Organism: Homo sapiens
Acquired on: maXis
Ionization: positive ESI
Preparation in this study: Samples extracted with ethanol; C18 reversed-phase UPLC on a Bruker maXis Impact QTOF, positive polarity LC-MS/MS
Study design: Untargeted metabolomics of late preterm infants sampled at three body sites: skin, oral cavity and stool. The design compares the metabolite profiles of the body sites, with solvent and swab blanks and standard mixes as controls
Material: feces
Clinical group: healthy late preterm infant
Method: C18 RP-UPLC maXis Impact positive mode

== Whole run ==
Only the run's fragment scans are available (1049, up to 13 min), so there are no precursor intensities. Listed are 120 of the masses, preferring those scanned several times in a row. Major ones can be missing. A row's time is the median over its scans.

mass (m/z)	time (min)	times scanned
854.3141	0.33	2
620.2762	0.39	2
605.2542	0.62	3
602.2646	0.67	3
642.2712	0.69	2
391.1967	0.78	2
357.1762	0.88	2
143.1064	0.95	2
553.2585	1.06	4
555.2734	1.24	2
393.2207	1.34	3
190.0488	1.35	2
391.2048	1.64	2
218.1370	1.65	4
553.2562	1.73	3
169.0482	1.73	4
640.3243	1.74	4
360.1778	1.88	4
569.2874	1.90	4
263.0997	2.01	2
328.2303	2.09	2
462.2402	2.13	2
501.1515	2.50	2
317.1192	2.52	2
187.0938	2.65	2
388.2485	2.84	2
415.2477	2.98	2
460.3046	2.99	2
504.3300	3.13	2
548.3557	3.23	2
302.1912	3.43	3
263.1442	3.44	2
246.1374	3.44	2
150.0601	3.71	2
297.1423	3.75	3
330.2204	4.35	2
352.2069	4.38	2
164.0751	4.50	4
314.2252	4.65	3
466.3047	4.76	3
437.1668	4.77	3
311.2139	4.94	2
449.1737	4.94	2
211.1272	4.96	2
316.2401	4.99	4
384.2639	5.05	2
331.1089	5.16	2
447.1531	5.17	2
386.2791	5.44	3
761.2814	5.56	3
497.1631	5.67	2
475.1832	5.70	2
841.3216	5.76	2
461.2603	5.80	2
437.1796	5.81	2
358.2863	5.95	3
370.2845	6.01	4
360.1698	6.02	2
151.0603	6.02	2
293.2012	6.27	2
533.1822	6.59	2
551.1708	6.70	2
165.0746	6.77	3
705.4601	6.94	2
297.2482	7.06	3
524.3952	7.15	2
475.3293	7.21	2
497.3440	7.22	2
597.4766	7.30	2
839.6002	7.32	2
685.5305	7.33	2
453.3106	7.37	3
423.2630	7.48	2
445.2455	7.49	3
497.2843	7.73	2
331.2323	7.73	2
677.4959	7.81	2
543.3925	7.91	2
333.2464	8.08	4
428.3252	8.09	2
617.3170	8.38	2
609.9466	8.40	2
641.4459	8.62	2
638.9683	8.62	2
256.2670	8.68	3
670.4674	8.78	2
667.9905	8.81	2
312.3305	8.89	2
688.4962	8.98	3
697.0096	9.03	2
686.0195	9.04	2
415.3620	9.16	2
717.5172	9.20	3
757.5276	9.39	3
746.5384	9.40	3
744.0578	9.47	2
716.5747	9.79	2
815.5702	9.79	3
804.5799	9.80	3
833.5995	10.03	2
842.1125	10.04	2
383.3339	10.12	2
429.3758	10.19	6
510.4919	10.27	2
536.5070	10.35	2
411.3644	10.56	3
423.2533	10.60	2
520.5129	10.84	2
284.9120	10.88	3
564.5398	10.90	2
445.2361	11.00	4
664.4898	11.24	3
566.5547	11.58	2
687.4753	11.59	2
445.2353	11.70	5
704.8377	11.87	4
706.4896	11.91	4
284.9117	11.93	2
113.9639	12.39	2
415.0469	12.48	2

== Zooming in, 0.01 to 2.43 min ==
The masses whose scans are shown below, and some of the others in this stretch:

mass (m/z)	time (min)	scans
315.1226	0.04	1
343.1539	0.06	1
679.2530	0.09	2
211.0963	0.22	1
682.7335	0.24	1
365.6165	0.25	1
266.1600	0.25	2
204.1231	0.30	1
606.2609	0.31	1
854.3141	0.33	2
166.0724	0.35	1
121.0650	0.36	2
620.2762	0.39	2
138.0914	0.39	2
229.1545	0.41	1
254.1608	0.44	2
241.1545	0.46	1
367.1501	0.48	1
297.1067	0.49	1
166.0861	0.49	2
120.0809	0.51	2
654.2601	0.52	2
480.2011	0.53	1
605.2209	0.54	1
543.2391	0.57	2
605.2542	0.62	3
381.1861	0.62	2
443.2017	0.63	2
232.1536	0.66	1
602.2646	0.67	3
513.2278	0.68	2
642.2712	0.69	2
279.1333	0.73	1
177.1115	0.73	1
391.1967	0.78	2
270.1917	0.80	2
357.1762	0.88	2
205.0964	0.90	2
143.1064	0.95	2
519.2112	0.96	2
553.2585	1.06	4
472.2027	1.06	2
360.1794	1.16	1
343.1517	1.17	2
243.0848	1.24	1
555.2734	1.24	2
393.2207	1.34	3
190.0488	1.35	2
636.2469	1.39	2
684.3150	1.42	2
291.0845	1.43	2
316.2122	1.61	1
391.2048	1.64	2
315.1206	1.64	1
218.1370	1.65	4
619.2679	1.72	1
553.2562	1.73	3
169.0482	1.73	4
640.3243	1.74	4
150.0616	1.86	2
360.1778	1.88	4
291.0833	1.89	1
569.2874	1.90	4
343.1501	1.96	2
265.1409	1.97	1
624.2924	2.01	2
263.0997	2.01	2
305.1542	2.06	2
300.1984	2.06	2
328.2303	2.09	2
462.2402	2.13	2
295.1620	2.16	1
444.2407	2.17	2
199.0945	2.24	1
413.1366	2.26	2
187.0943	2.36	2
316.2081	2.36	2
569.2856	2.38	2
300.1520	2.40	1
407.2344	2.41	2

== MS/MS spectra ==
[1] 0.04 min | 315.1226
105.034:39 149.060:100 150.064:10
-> [M+H]+ of C18H18O5, probably Diethylene glycol dibenzoate, O=C(OCCOCCOC(=O)c1ccccc1)c1ccccc1. This scan alone may not settle the call. (p = 0.73).
Candidates for C18H18O5 [M+H]+, with the chance of each: Diethylene glycol dibenzoate, O=C(OCCOCCOC(=O)c1ccccc1)c1ccccc1: 0.73 | not listed: 0.27
Peak assignments: 105.034 C7H5O+ benzoyl | 149.060 C9H9O2+ (C9H10O3 lost)

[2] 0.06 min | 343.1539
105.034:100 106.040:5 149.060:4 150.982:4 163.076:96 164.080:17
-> Tentatively Di(propylene glycol) dibenzoate, CC(COCC(C)OC(=O)c1ccccc1)OC(=O)c1ccccc1 (C20H22O5, [M+H]+). (p = 0.61). Class: Benzene and substituted derivatives.
Candidates for C20H22O5 [M+H]+, with the chance of each: Di(propylene glycol) dibenzoate, CC(COCC(C)OC(=O)c1ccccc1)OC(=O)c1ccccc1: 0.61 | 2-(2-benzoyloxypropoxy)propyl benzoate, CC(COC(=O)c1ccccc1)OCC(C)OC(=O)c1ccccc1: 0.11 | 3-(3-benzoyloxypropoxy)propyl benzoate, O=C(OCCCOCCCOC(=O)c1ccccc1)c1ccccc1: 0.10 | 2-(1-benzoyloxypropan-2-yloxy)propyl benzoate, CC(COC(=O)c1ccccc1)OC(C)COC(=O)c1ccccc1: 0.09 | not listed: 0.09
Peak assignments: 105.034 C7H5O+ | 149.060 C9H9O2+ (C11H14O3 lost) | 163.076 C10H11O2+ (C10H12O3 lost)

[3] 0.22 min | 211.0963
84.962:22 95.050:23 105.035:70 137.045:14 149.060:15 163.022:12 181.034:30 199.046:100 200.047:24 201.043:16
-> Composition C11H15O4+; not identified further. Some main peaks are unassigned, so the spectrum may be mixed.

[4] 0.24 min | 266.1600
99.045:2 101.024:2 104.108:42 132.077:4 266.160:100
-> Tentative composition C11H24NO6+. (p = 0.81).
Peak assignments: 99.045 C5H7O2+ | 101.024 C4H5O3+ | 104.108 C5H14NO+ (C6H10O5 lost) | 266.160 C11H24NO6+ precursor

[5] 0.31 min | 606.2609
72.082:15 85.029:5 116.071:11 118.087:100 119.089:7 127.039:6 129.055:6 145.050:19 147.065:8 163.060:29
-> Tentative composition C23H44NO17+. (p = 0.50).
Peak assignments: 72.082 C4H10N+ | 85.029 C4H5O2+ | 116.071 C5H10NO2+ | 118.087 C5H12NO2+ | 127.039 C6H7O3+ | 129.055 C6H9O3+ | 145.050 C6H9O4+ | 147.065 C6H11O4+ | 163.060 C6H11O5+

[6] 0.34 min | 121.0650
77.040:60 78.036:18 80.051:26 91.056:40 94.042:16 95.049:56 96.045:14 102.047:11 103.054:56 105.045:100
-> Composition C8H9O+; not identified further. (p = 1.00).
Peak assignments: 77.040 C6H5+ (C2H4O lost) | 91.056 C7H7+ (CH2O lost) | 95.049 C6H7O+ (C2H2 lost) | 103.054 C8H7+ (H2O lost)

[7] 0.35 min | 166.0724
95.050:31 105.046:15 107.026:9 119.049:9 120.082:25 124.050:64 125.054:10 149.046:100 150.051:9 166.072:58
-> Ion C6H8N5O+, likely [M+H]+ of C6H7N5O; structure open. (p = 0.96). Class: Imidazopyrimidines.
Candidates for C6H7N5O [M+H]+, with the chance of each: 7-MeG, Cn1cnc2nc(N)nc(O)c21: 0.14 | 9-Methylguanine, Cn1cnc2c(O)nc(N)nc21: 0.05 | 1-Methylguanine, Cn1c(N)nc2nc[nH]c2c1=O: 0.04 | not listed: 0.77
Peak assignments: 124.050 C5H6N3O+ (CH2N2 lost) | 149.046 C6H5N4O+ (NH3 lost) | 166.072 C6H8N5O+ precursor

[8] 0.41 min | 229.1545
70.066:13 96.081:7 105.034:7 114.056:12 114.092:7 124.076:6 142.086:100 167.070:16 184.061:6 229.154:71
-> Tentatively Tmap, CC(C(=O)N1CCCC1C(=O)[O-])[N+](C)(C)C (C11H21N2O3, [M]+). (p = 0.64).
Candidates, with the chance of each: Tmap, CC(C(=O)N1CCCC1C(=O)[O-])[N+](C)(C)C as [M]+: 0.64 | C[N+](C)(C)CCC(=O)N1CCCC1C(=O)O as [M]+ (in silico): 0.03 | not listed: 0.33
Peak assignments: 70.066 C4H8N+ (C7H13NO3 lost) | 96.081 C6H10N+ (C5H11NO3 lost) | 105.034 C7H5O+ | 114.056 C5H8NO2+ (C6H13NO lost) | 114.092 C6H12NO+ (C5H9NO2 lost) | 124.076 C7H10NO+ (C4H11NO2 lost) | 142.086 C7H12NO2+ (C4H9NO lost) | 229.154 C11H21N2O3+ precursor

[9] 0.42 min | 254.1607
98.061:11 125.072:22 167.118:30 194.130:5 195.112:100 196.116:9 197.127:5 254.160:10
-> [M+H]+ of C11H19N5O2; a weak lead is Verpacamide A, NC(N)=NCCCC1NC(=O)C2CCCN2C1=O or something close to it. (p = 0.68). Class: Carboxylic acids and derivatives.
Peak assignments: 98.061 C5H8NO+ (C6H12N4O lost) | 125.072 C6H9N2O+ (C5H11N3O lost) | 167.118 C9H15N2O+ (C2H5N3O lost) | 194.130 C10H16N3O+ (CH4N2O lost) | 254.160 C11H20N5O2+ precursor

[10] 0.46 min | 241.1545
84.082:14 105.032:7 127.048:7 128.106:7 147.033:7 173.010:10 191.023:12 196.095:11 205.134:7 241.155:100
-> Composition C12H21N2O3+; not identified further. This scan alone may not settle the call.

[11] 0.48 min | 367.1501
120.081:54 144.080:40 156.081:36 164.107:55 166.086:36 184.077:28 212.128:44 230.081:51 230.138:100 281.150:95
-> Tentative composition C17H23N2O7+. This scan alone may not settle the call. (p = 0.87).
Candidates for C17H22N2O7 [M+H]+, with the chance of each: 1-beta-D-Glucopyranosyl-L-tryptophan, NC(Cc1cn(C2OC(CO)C(O)C(O)C2O)c2ccccc12)C(=O)O: 0.11 | Tryptophan 2-C-mannoside, NC(Cc1c(C2OC(CO)C(O)C(O)C2O)[nH]c2ccccc12)C(=O)O: 0.05 | not listed: 0.84
Peak assignments: 120.081 C8H10N+ | 144.080 C10H10N+ | 156.081 C11H10N+ | 164.107 C10H14NO+ | 166.086 C9H12NO2+ | 184.077 C12H10NO+ (C5H13NO6 lost) | 212.128 C11H18NO3+ (C6H5NO4 lost) | 230.081 C13H12NO3+ (C4H11NO4 lost) | 230.138 C11H20NO4+ (C6H3NO3 lost) | 281.150 C14H21N2O4+ (C3H2O3 lost)

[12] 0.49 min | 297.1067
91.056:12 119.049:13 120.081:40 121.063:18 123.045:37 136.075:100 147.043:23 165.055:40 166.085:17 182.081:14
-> Tentatively NC(CC(=O)NC(Cc1ccc(O)cc1)C(=O)O)C(=O)O (C13H16N2O6, [M+H]+). (p = 0.57).
Candidates for C13H16N2O6 [M+H]+, with the chance of each: NC(CC(=O)NC(Cc1ccc(O)cc1)C(=O)O)C(=O)O: 0.57 | Aspartyltyrosine, NC(CC(=O)O)C(=O)NC(Cc1ccc(O)cc1)C(=O)O: 0.12 | NC(CC(=O)OC(=O)C(N)Cc1ccc(O)cc1)C(=O)O: 0.03 | not listed: 0.28
Peak assignments: 91.056 C7H7+ | 119.049 C8H7O+ (C5H10N2O5 lost) | 120.081 C8H10N+ (C5H7NO6 lost) | 121.063 C3H9N2O3+ (C10H8O3 lost) | 123.045 C7H7O2+ (C6H10N2O4 lost) | 136.075 C8H10NO+ (C5H7NO5 lost) | 147.043 C9H7O2+ (C4H10N2O4 lost) | 165.055 C9H9O3+ (C4H8N2O3 lost) | 166.085 C9H12NO2+ (C4H5NO4 lost) | 182.081 C9H12NO3+ (C4H5NO3 lost)

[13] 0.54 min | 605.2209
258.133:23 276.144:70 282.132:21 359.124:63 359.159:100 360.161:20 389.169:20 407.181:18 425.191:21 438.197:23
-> Tentative composition C25H37N2O15+. This scan alone may not settle the call. (p = 0.67).
Peak assignments: 258.133 C12H20NO5+ | 276.144 C12H22NO6+ | 425.191 C20H29N2O8+ (C5H8O7 lost) | 438.197 C18H32NO11+ (C7H5NO4 lost)

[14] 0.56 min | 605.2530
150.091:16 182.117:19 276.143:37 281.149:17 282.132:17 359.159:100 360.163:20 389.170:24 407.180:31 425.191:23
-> Ion C26H41N2O14+, likely [M+H]+ of C26H40N2O14; structure open. This scan alone may not settle the call. (p = 0.71).
Candidates for C26H40N2O14 [M+H]+, with the chance of each: CC(C)C(NCC1(O)OCC(O)C(OC2OC(CO)C(O)C(O)C2O)C1O)C(=O)NC(Cc1ccc(O)cc1)C(=O)O (in silico): 0.10 | CC(C)C(NCC(=O)C(O)C(OC1OC(CO)C(O)C(O)C1O)C(O)CO)C(=O)NC(Cc1ccc(O)cc1)C(=O)O (in silico): 0.03 | not listed: 0.87
Peak assignments: 150.091 C9H12NO+ | 182.117 C10H16NO2+ | 276.143 C12H22NO6+ | 281.149 C14H21N2O4+

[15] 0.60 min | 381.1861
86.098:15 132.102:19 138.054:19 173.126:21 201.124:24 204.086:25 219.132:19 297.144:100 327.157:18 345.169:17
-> Ion C15H29N2O9+, likely [M+H]+ of C15H28N2O9; structure open. (p = 0.89).
Peak assignments: 86.098 C5H12N+ | 132.102 C6H14NO2+ | 138.054 C7H8NO2+ | 201.124 C9H17N2O3+ (C6H12O6 lost) | 204.086 C8H14NO5+ (C7H15NO4 lost) | 219.132 C9H19N2O4+ (C6H10O5 lost) | 297.144 C14H21N2O5+ | 327.157 C15H23N2O6+ (3 H2O lost) | 345.169 C15H25N2O7+ (2 H2O lost)

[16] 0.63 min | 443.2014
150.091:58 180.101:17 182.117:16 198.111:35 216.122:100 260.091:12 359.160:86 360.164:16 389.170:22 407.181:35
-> Ion C20H31N2O9+, likely [M+H]+ of C20H30N2O9; structure open. (p = 0.84). Class: Carboxylic acids and derivatives.
Candidates for C20H30N2O9 [M+H]+, with the chance of each: CC(C)C(NCC1(O)OCC(O)C(O)C1O)C(=O)NC(Cc1ccc(O)cc1)C(=O)O: 0.18 | CC(C)C(NCC(=O)C(O)C(O)C(O)CO)C(=O)NC(Cc1ccc(O)cc1)C(=O)O (in silico): 0.10 | not listed: 0.72
Peak assignments: 150.091 C9H12NO+ | 180.101 C10H14NO2+ | 182.117 C10H16NO2+ | 198.111 C10H16NO3+ | 216.122 C10H18NO4+ | 359.160 C19H23N2O5+ | 407.181 C20H27N2O7+ (2 H2O lost)

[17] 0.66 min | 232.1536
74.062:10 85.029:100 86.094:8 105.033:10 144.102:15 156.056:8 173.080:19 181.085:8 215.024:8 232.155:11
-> Composition C11H22NO4+; not identified further. (p = 1.00).
Peak assignments: 74.062 C3H8NO+ (C8H14O3 lost) | 85.029 C4H5O2+ (C7H17NO2 lost) | 105.033 C7H5O+ | 144.102 C7H14NO2+ (C4H8O2 lost) | 173.080 C8H13O4+ (C3H9N lost) | 232.155 C11H22NO4+ precursor

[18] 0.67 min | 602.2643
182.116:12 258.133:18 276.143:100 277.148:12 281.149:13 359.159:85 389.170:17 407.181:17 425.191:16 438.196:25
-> Ion C24H44NO16+, likely [M+H]+ of C24H43NO16; structure open. This scan alone may not settle the call. (p = 0.85).
Peak assignments: 182.116 C10H16NO2+ | 258.133 C12H20NO5+ | 276.143 C12H22NO6+ | 438.196 C18H32NO11+ (C6H12O5 lost)

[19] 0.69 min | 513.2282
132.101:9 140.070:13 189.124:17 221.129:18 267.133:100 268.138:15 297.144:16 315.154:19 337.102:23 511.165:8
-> Ion C20H37N2O13+, likely [M+H]+ of C20H36N2O13; structure open. (p = 0.75).
Peak assignments: 132.101 C6H14NO2+ | 140.070 C7H10NO2+ | 189.124 C8H17N2O3+ | 221.129 C12H17N2O2+ | 267.133 C13H19N2O4+ | 315.154 C14H23N2O6+ (C6H14O7 lost)

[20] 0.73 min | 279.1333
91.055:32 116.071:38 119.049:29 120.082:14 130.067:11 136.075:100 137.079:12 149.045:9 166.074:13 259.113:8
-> [M+H]+ of C14H18N2O4; probably tyrosyl-proline, NC(Cc1ccc(O)cc1)C(=O)N1CCCC1C(=O)O or a near isomer. (p = 0.75). Class: Carboxylic acids and derivatives.
Peak assignments: 91.055 C7H7+ (C7H12N2O4 lost) | 116.071 C5H10NO2+ (C9H9NO2 lost) | 119.049 C8H7O+ (C6H12N2O3 lost) | 120.082 C8H10N+ (C6H9NO4 lost) | 130.067 C9H8N+ (C5H11NO4 lost) | 136.075 C8H10NO+ (C6H9NO3 lost)

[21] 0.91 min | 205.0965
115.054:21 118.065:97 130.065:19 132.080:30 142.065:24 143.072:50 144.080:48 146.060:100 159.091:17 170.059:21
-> [M+H]+ of C11H12N2O2, probably Tryptophan, NC(Cc1c[nH]c2ccccc12)C(=O)O. (p = 0.72). Class: Indoles and derivatives.
Candidates for C11H12N2O2 [M+H]+, with the chance of each: Tryptophan, NC(Cc1c[nH]c2ccccc12)C(=O)O: 0.72 | not listed: 0.28
Peak assignments: 115.054 C9H7+ (C2H6N2O2 lost) | 118.065 C8H8N+ (C3H5NO2 lost) | 130.065 C9H8N+ indolylmethyl (quinolinium) | 132.080 C9H10N+ (C2H3NO2 lost) | 142.065 C10H8N+ (CH5NO2 lost) | 144.080 C10H10N+ (CH3NO2 lost) | 146.060 C9H8NO+ (C2H5NO lost) | 159.091 C10H11N2+ tryptophan immonium | 170.059 C11H8NO+ (H2O + NH3 lost)

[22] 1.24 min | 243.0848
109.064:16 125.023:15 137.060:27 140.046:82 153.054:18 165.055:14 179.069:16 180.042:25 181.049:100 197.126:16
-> Ion C11H15O6+, likely [M+H]+ of C11H14O6; structure open. (p = 0.96). Class: Organooxygen compounds.
Candidates for C11H14O6 [M+H]+, with the chance of each: 2,3-dihydroxy-1-(4-hydroxy-3,5-dimethoxyphenyl)propan-1-one, COc1cc(C(=O)C(O)CO)cc(OC)c1O: 0.50 | 3,3-dihydroxy-1-(4-hydroxy-3,5-dimethoxyphenyl)propan-1-one, COc1cc(C(=O)CC(O)O)cc(OC)c1O: 0.06 | syringylglycerol, COc1cc(C(=O)OCCO)cc(OC)c1O: 0.03 | not listed: 0.41
Peak assignments: 109.064 C7H9O+ (C4H6O5 lost) | 125.023 C6H5O3+ (C5H10O3 lost) | 137.060 C8H9O2+ (C3H6O4 lost) | 153.054 C8H9O3+ (C3H6O3 lost) | 165.055 C9H9O3+ (C2H6O3 lost) | 179.069 C10H11O3+ (CH2O2 + H2O lost) | 181.049 C9H9O4+ (C2H6O2 lost)

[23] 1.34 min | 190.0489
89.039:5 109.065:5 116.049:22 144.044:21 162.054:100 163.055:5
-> [M+H]+ of C10H7NO3, probably Kynurenic acid, O=C(O)c1cc(=O)c2ccccc2[nH]1. (p = 0.79).
Candidates for C10H7NO3 [M+H]+, with the chance of each: Kynurenic acid, O=C(O)c1cc(=O)c2ccccc2[nH]1: 0.79 | 8-hydroxy-2-quinolinecarboxylic acid, O=C(O)c1ccc2cccc(O)c2n1: 0.05 | not listed: 0.16
Peak assignments: 89.039 C7H5+ (C3H3NO3 lost) | 116.049 C8H6N+ (C2H2O3 lost) | 144.044 C9H6NO+ (CH2O2 lost) | 162.054 C9H8NO2+ (CO lost)

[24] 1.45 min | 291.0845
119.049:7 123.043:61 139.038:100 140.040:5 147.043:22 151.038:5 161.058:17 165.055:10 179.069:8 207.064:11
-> [M+H]+ of C15H14O6, probably epicatechin, Oc1cc(O)c2c(c1)OC(c1ccc(O)c(O)c1)C(O)C2. (p = 0.83). Class: Flavonoids.
Candidates for C15H14O6 [M+H]+, with the chance of each: epicatechin, Oc1cc(O)c2c(c1)OC(c1ccc(O)c(O)c1)C(O)C2: 0.83 | not listed: 0.17
Peak assignments: 119.049 C8H7O+ (C7H8O5 lost) | 123.043 C7H7O2+ (C8H8O4 lost) | 139.038 C7H7O3+ (C8H8O3 lost) | 151.038 C8H7O3+ (C7H8O3 lost) | 165.055 C9H9O3+ (C6H6O3 lost) | 207.064 C11H11O4+ (C4H4O2 lost)

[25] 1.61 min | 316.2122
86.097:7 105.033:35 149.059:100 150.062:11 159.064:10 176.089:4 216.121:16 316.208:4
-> [M+H]+ of C16H29NO5; a weak lead is COC(=O)CCC(=O)OCCN1C(C)(C)CC(O)CC1(C)C or something close to it. (p = 0.52).
Candidates for C16H29NO5 [M+H]+, with the chance of each: COC(=O)CCC(=O)OCCN1C(C)(C)CC(O)CC1(C)C: 0.41 | C=C(CC(=O)OC)OOCCN1C(C)(C)CC(O)CC1(C)C: 0.07 | COC(=O)CCC(=O)OCCN1C(C)(C)CCC(O)C1(C)C: 0.05 | not listed: 0.47
Peak assignments: 86.097 C5H12N+ | 105.033 C7H5O+ | 149.059 C9H9O2+ | 159.064 C7H11O4+ (C9H19NO lost) | 216.121 C10H18NO4+ (C6H12O lost)

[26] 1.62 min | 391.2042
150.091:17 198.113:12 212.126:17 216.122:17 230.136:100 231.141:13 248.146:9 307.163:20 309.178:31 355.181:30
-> Ion C17H31N2O8+, likely [M+H]+ of C17H30N2O8; structure open.

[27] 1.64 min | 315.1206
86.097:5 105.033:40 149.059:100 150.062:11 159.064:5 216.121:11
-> [M+H]+ of C18H18O5, probably Diethylene glycol dibenzoate, O=C(OCCOCCOC(=O)c1ccccc1)c1ccccc1. This scan alone may not settle the call. (p = 0.78).
Candidates for C18H18O5 [M+H]+, with the chance of each: Diethylene glycol dibenzoate, O=C(OCCOCCOC(=O)c1ccccc1)c1ccccc1: 0.78 | not listed: 0.22
Peak assignments: 105.033 C7H5O+ benzoyl | 149.059 C9H9O2+ (C9H10O3 lost) | 159.064 C7H11O4+ (C11H8O lost)

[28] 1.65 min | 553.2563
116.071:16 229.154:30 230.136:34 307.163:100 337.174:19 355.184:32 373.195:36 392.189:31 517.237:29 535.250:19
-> Tentative composition C23H41N2O13+. (p = 0.52).
Peak assignments: 116.071 C5H10NO2+ | 229.154 C11H21N2O3+ | 392.189 C17H30NO9+ (C6H11NO4 lost) | 517.237 C23H37N2O11+ (2 H2O lost) | 535.250 C23H39N2O12+ (H2O lost)

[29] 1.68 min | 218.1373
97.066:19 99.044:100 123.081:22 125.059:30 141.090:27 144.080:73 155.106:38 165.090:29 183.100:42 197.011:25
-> Ion C10H20NO4+, likely [M+NH4]+ of C10H16O4; structure open. (p = 0.98).
Candidates for C10H16O4 [M+NH4]+, with the chance of each: 6,9-dioxo-decanoic acid, CC(=O)CCC(=O)CCCCC(=O)O: 0.32 | 4-acetyl-4-hydroxyoctane-2,7-dione, CC(=O)CCC(O)(CC(C)=O)C(C)=O: 0.03 | not listed: 0.65
Peak assignments: 97.066 C6H9O+ (C4H11NO3 lost) | 99.044 C5H7O2+ (C5H13NO2 lost) | 123.081 C8H11O+ | 125.059 C7H9O2+ | 155.106 C9H15O2+ (CH5NO2 lost) | 165.090 C10H13O2+ (2 H2O + NH3 lost) | 183.100 C10H15O3+ (H2O + NH3 lost)

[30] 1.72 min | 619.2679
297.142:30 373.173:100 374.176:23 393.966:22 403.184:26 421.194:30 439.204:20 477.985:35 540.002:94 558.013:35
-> Tentative composition C27H43N2O14+.

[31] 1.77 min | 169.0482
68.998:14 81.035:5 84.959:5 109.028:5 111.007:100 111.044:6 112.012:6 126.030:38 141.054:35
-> Tentatively 2,6-Dimethoxyquinone, COC1=CC(=O)C=C(OC)C1=O (C8H8O4, [M+H]+). (p = 0.60). Class: Organooxygen compounds.
Candidates for C8H8O4 [M+H]+, with the chance of each: 2,6-Dimethoxyquinone, COC1=CC(=O)C=C(OC)C1=O: 0.60 | 2,5-Dimethoxy-1,4-benzoquinone, COC1=CC(=O)C(OC)=CC1=O: 0.14 | 4,5-dimethoxycyclohexa-3,5-diene-1,2-dione, COC1=CC(=O)C(=O)C=C1OC: 0.05 | 3,5-dimethoxycyclohexa-3,5-diene-1,2-dione, COC1=CC(=O)C(=O)C(OC)=C1: 0.04 | not listed: 0.17
Peak assignments: 68.998 C3HO2+ (C5H8O2 lost) | 81.035 C5H5O+ (C3H4O3 lost) | 109.028 C6H5O2+ (C2H4O2 lost) | 111.007 C5H3O3+ (C3H6O lost) | 111.044 C6H7O2+ (C2H2O2 lost) | 141.054 C7H9O3+ (CO lost)

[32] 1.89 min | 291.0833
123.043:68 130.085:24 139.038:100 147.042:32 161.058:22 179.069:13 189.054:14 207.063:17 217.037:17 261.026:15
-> [M+H]+ of C15H14O6, probably epicatechin, Oc1cc(O)c2c(c1)OC(c1ccc(O)c(O)c1)C(O)C2.

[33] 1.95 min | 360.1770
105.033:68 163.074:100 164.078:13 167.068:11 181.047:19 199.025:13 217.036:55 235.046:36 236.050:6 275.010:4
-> Tentative composition C20H26NO5+. (p = 0.76). Class: Benzene and substituted derivatives.
Peak assignments: 105.033 C7H5O+ | 163.074 C10H11O2+ (C10H15NO3 lost)

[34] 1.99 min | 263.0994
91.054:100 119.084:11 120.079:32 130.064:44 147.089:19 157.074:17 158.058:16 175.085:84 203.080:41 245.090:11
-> [M+H]+ of C13H14N2O4; a weak lead is O=C(O)CC1NC(=O)C(Cc2ccccc2)NC1=O or something close to it. (p = 0.69).
Peak assignments: 91.054 C7H7+ (C6H8N2O4 lost) | 119.084 C9H11+ (C4H4N2O4 lost) | 203.080 C11H11N2O2+ (C2H4O2 lost)

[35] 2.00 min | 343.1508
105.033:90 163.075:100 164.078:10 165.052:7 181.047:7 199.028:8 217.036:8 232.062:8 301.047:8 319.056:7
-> Ion C20H23O5+, likely [M+H]+ of C20H22O5; structure open. This scan alone may not settle the call. (p = 0.70).
Candidates for C20H22O5 [M+H]+, with the chance of each: Di(propylene glycol) dibenzoate, CC(COCC(C)OC(=O)c1ccccc1)OC(=O)c1ccccc1: 0.19 | 2-(2-benzoyloxypropoxy)propyl benzoate, CC(COC(=O)c1ccccc1)OCC(C)OC(=O)c1ccccc1: 0.11 | 3-(3-benzoyloxypropoxy)propyl benzoate, O=C(OCCCOCCCOC(=O)c1ccccc1)c1ccccc1: 0.06 | not listed: 0.64
Peak assignments: 105.033 C7H5O+ | 163.075 C10H11O2+ (C10H12O3 lost)

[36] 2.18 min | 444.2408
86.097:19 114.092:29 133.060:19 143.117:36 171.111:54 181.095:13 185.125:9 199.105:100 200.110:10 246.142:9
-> Ion C19H34N5O7+, likely [M+H]+ of C19H33N5O7; structure open. (p = 0.81).
Peak assignments: 86.097 C5H12N+ | 114.092 C6H12NO+ | 199.105 C4H15N4O5+

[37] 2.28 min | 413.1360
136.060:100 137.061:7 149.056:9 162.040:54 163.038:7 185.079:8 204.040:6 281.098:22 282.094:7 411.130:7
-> [M+H]+ of C15H20N6O8, probably N6-Threonylcarbamoyladenosine, CC(O)C(NC(=O)Nc1ncnc2c1ncn2C1OC(CO)C(O)C1O)C(=O)O. (p = 0.73). Class: Purine nucleosides.
Candidates for C15H20N6O8 [M+H]+, with the chance of each: N6-Threonylcarbamoyladenosine, CC(O)C(NC(=O)Nc1ncnc2c1ncn2C1OC(CO)C(O)C1O)C(=O)O: 0.73 | not listed: 0.27
Peak assignments: 136.060 C4H10NO4+ | 204.040 C9H6N3O3+ | 282.094 C8H16N3O8+ (C7H5N3 lost)

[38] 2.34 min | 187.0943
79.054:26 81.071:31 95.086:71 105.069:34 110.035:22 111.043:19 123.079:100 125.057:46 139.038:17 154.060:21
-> Ion C9H15O4+, likely [M+H]+ of C9H14O4; structure open. (p = 0.80).
Peak assignments: 79.054 C6H7+ (C3H8O4 lost) | 81.071 C6H9+ (C3H6O4 lost) | 95.086 C7H11+ (C2H4O4 lost) | 105.069 C8H9+ | 123.079 C8H11O+ (CH2O2 + H2O lost)

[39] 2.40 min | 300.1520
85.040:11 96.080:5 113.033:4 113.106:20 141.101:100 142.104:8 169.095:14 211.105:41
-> Ion C13H22N3O5+, likely [M+H]+ of C13H21N3O5; structure open.

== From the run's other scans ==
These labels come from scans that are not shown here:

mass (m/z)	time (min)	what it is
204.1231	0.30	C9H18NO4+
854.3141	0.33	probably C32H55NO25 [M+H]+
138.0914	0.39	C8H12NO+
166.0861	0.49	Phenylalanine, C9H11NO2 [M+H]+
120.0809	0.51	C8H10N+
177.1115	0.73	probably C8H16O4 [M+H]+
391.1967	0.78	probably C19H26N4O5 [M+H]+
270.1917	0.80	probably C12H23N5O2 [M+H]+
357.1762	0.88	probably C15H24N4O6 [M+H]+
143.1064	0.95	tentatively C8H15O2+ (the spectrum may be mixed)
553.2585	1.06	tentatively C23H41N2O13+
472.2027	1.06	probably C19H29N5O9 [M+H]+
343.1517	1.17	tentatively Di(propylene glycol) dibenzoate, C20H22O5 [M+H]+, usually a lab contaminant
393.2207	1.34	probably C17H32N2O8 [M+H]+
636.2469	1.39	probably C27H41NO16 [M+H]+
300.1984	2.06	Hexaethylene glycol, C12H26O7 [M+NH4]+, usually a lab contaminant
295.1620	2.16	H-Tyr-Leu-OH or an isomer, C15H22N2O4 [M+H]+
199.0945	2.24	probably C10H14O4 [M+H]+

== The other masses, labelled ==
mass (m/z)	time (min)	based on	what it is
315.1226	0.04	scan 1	likely Diethylene glycol dibenzoate, C18H18O5 [M+H]+, usually a lab contaminant
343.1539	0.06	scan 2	tentatively Di(propylene glycol) dibenzoate, C20H22O5 [M+H]+, usually a lab contaminant
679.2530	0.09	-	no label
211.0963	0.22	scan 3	probably C11H15O4+ (the spectrum may be mixed)
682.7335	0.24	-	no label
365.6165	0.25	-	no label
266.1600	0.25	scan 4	tentatively C11H24NO6+
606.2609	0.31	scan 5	tentatively C23H44NO17+
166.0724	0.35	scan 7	probably C6H7N5O [M+H]+
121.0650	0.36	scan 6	C8H9O+
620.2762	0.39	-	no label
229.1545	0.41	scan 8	tentatively Tmap, C11H21N2O3 [M]+
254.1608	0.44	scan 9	tentatively Verpacamide A or an isomer, C11H19N5O2 [M+H]+
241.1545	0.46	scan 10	probably C12H21N2O3+
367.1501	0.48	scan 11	tentatively C17H23N2O7+
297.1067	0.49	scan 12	tentatively NC(CC(=O)NC(Cc1ccc(O)cc1)C(=O)O)C(=O)O, C13H16N2O6 [M+H]+
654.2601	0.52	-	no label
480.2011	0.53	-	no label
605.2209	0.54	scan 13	tentatively C25H37N2O15+
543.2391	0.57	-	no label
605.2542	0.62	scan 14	probably C26H40N2O14 [M+H]+
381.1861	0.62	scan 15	probably C15H28N2O9 [M+H]+
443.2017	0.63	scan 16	probably C20H30N2O9 [M+H]+
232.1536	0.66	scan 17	C11H22NO4+
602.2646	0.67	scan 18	probably C24H43NO16 [M+H]+
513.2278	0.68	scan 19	probably C20H36N2O13 [M+H]+
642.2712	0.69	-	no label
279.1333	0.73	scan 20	likely tyrosyl-proline or an isomer, C14H18N2O4 [M+H]+
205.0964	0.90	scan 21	likely Tryptophan, C11H12N2O2 [M+H]+
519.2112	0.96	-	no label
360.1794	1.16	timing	probably [M+NH4]+ of the molecule that gives 343.1517 (tentatively Di(propylene glycol) dibenzoate), usually a lab contaminant
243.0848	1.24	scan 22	probably C11H14O6 [M+H]+
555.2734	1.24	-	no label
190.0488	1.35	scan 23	likely Kynurenic acid, C10H7NO3 [M+H]+
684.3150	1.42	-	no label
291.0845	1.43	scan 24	likely epicatechin, C15H14O6 [M+H]+
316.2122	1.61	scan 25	tentatively COC(=O)CCC(=O)OCCN1C(C)(C)CC(O)CC1(C)C or an isomer, C16H29NO5 [M+H]+, usually a lab contaminant
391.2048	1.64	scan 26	probably C17H30N2O8 [M+H]+
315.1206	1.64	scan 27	likely Diethylene glycol dibenzoate, C18H18O5 [M+H]+, usually a lab contaminant
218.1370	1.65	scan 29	probably C10H16O4 [M+NH4]+
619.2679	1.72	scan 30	tentatively C27H43N2O14+
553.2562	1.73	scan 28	tentatively C23H41N2O13+
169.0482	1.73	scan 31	tentatively 2,6-Dimethoxyquinone, C8H8O4 [M+H]+
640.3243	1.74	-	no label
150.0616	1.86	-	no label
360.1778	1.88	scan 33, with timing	probably [M+NH4]+ of the molecule that gives 343.1501 (C20H22O5)
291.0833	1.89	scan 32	likely epicatechin, C15H14O6 [M+H]+
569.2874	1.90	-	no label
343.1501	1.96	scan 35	probably C20H22O5 [M+H]+
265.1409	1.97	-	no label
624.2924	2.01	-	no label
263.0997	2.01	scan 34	tentatively O=C(O)CC1NC(=O)C(Cc2ccccc2)NC1=O or an isomer, C13H14N2O4 [M+H]+
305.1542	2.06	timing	probably [M+Na]+ of the molecule that gives 300.1984 (Hexaethylene glycol), usually a lab contaminant
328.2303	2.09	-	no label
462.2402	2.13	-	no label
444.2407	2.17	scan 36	probably C19H33N5O7 [M+H]+
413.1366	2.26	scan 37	likely N6-Threonylcarbamoyladenosine, C15H20N6O8 [M+H]+
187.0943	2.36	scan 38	probably C9H14O4 [M+H]+
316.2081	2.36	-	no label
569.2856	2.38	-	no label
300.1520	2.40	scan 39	probably C13H21N3O5 [M+H]+
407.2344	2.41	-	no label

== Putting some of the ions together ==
- At 1.17 min, 2 masses probably come from one molecule, tentatively Di(propylene glycol) dibenzoate (C20H22O5), usually a lab contaminant: 343.1517 [M+H]+ and 360.1794 [M+NH4]+.
- At 1.96 min, 2 masses probably come from one molecule, C20H22O5: 343.1501 [M+H]+ and 360.1778 [M+NH4]+.
- At 2.06 min, 2 masses probably come from one molecule, Hexaethylene glycol (C12H26O7), usually a lab contaminant: 300.1984 [M+NH4]+ and 305.1542 [M+Na]+.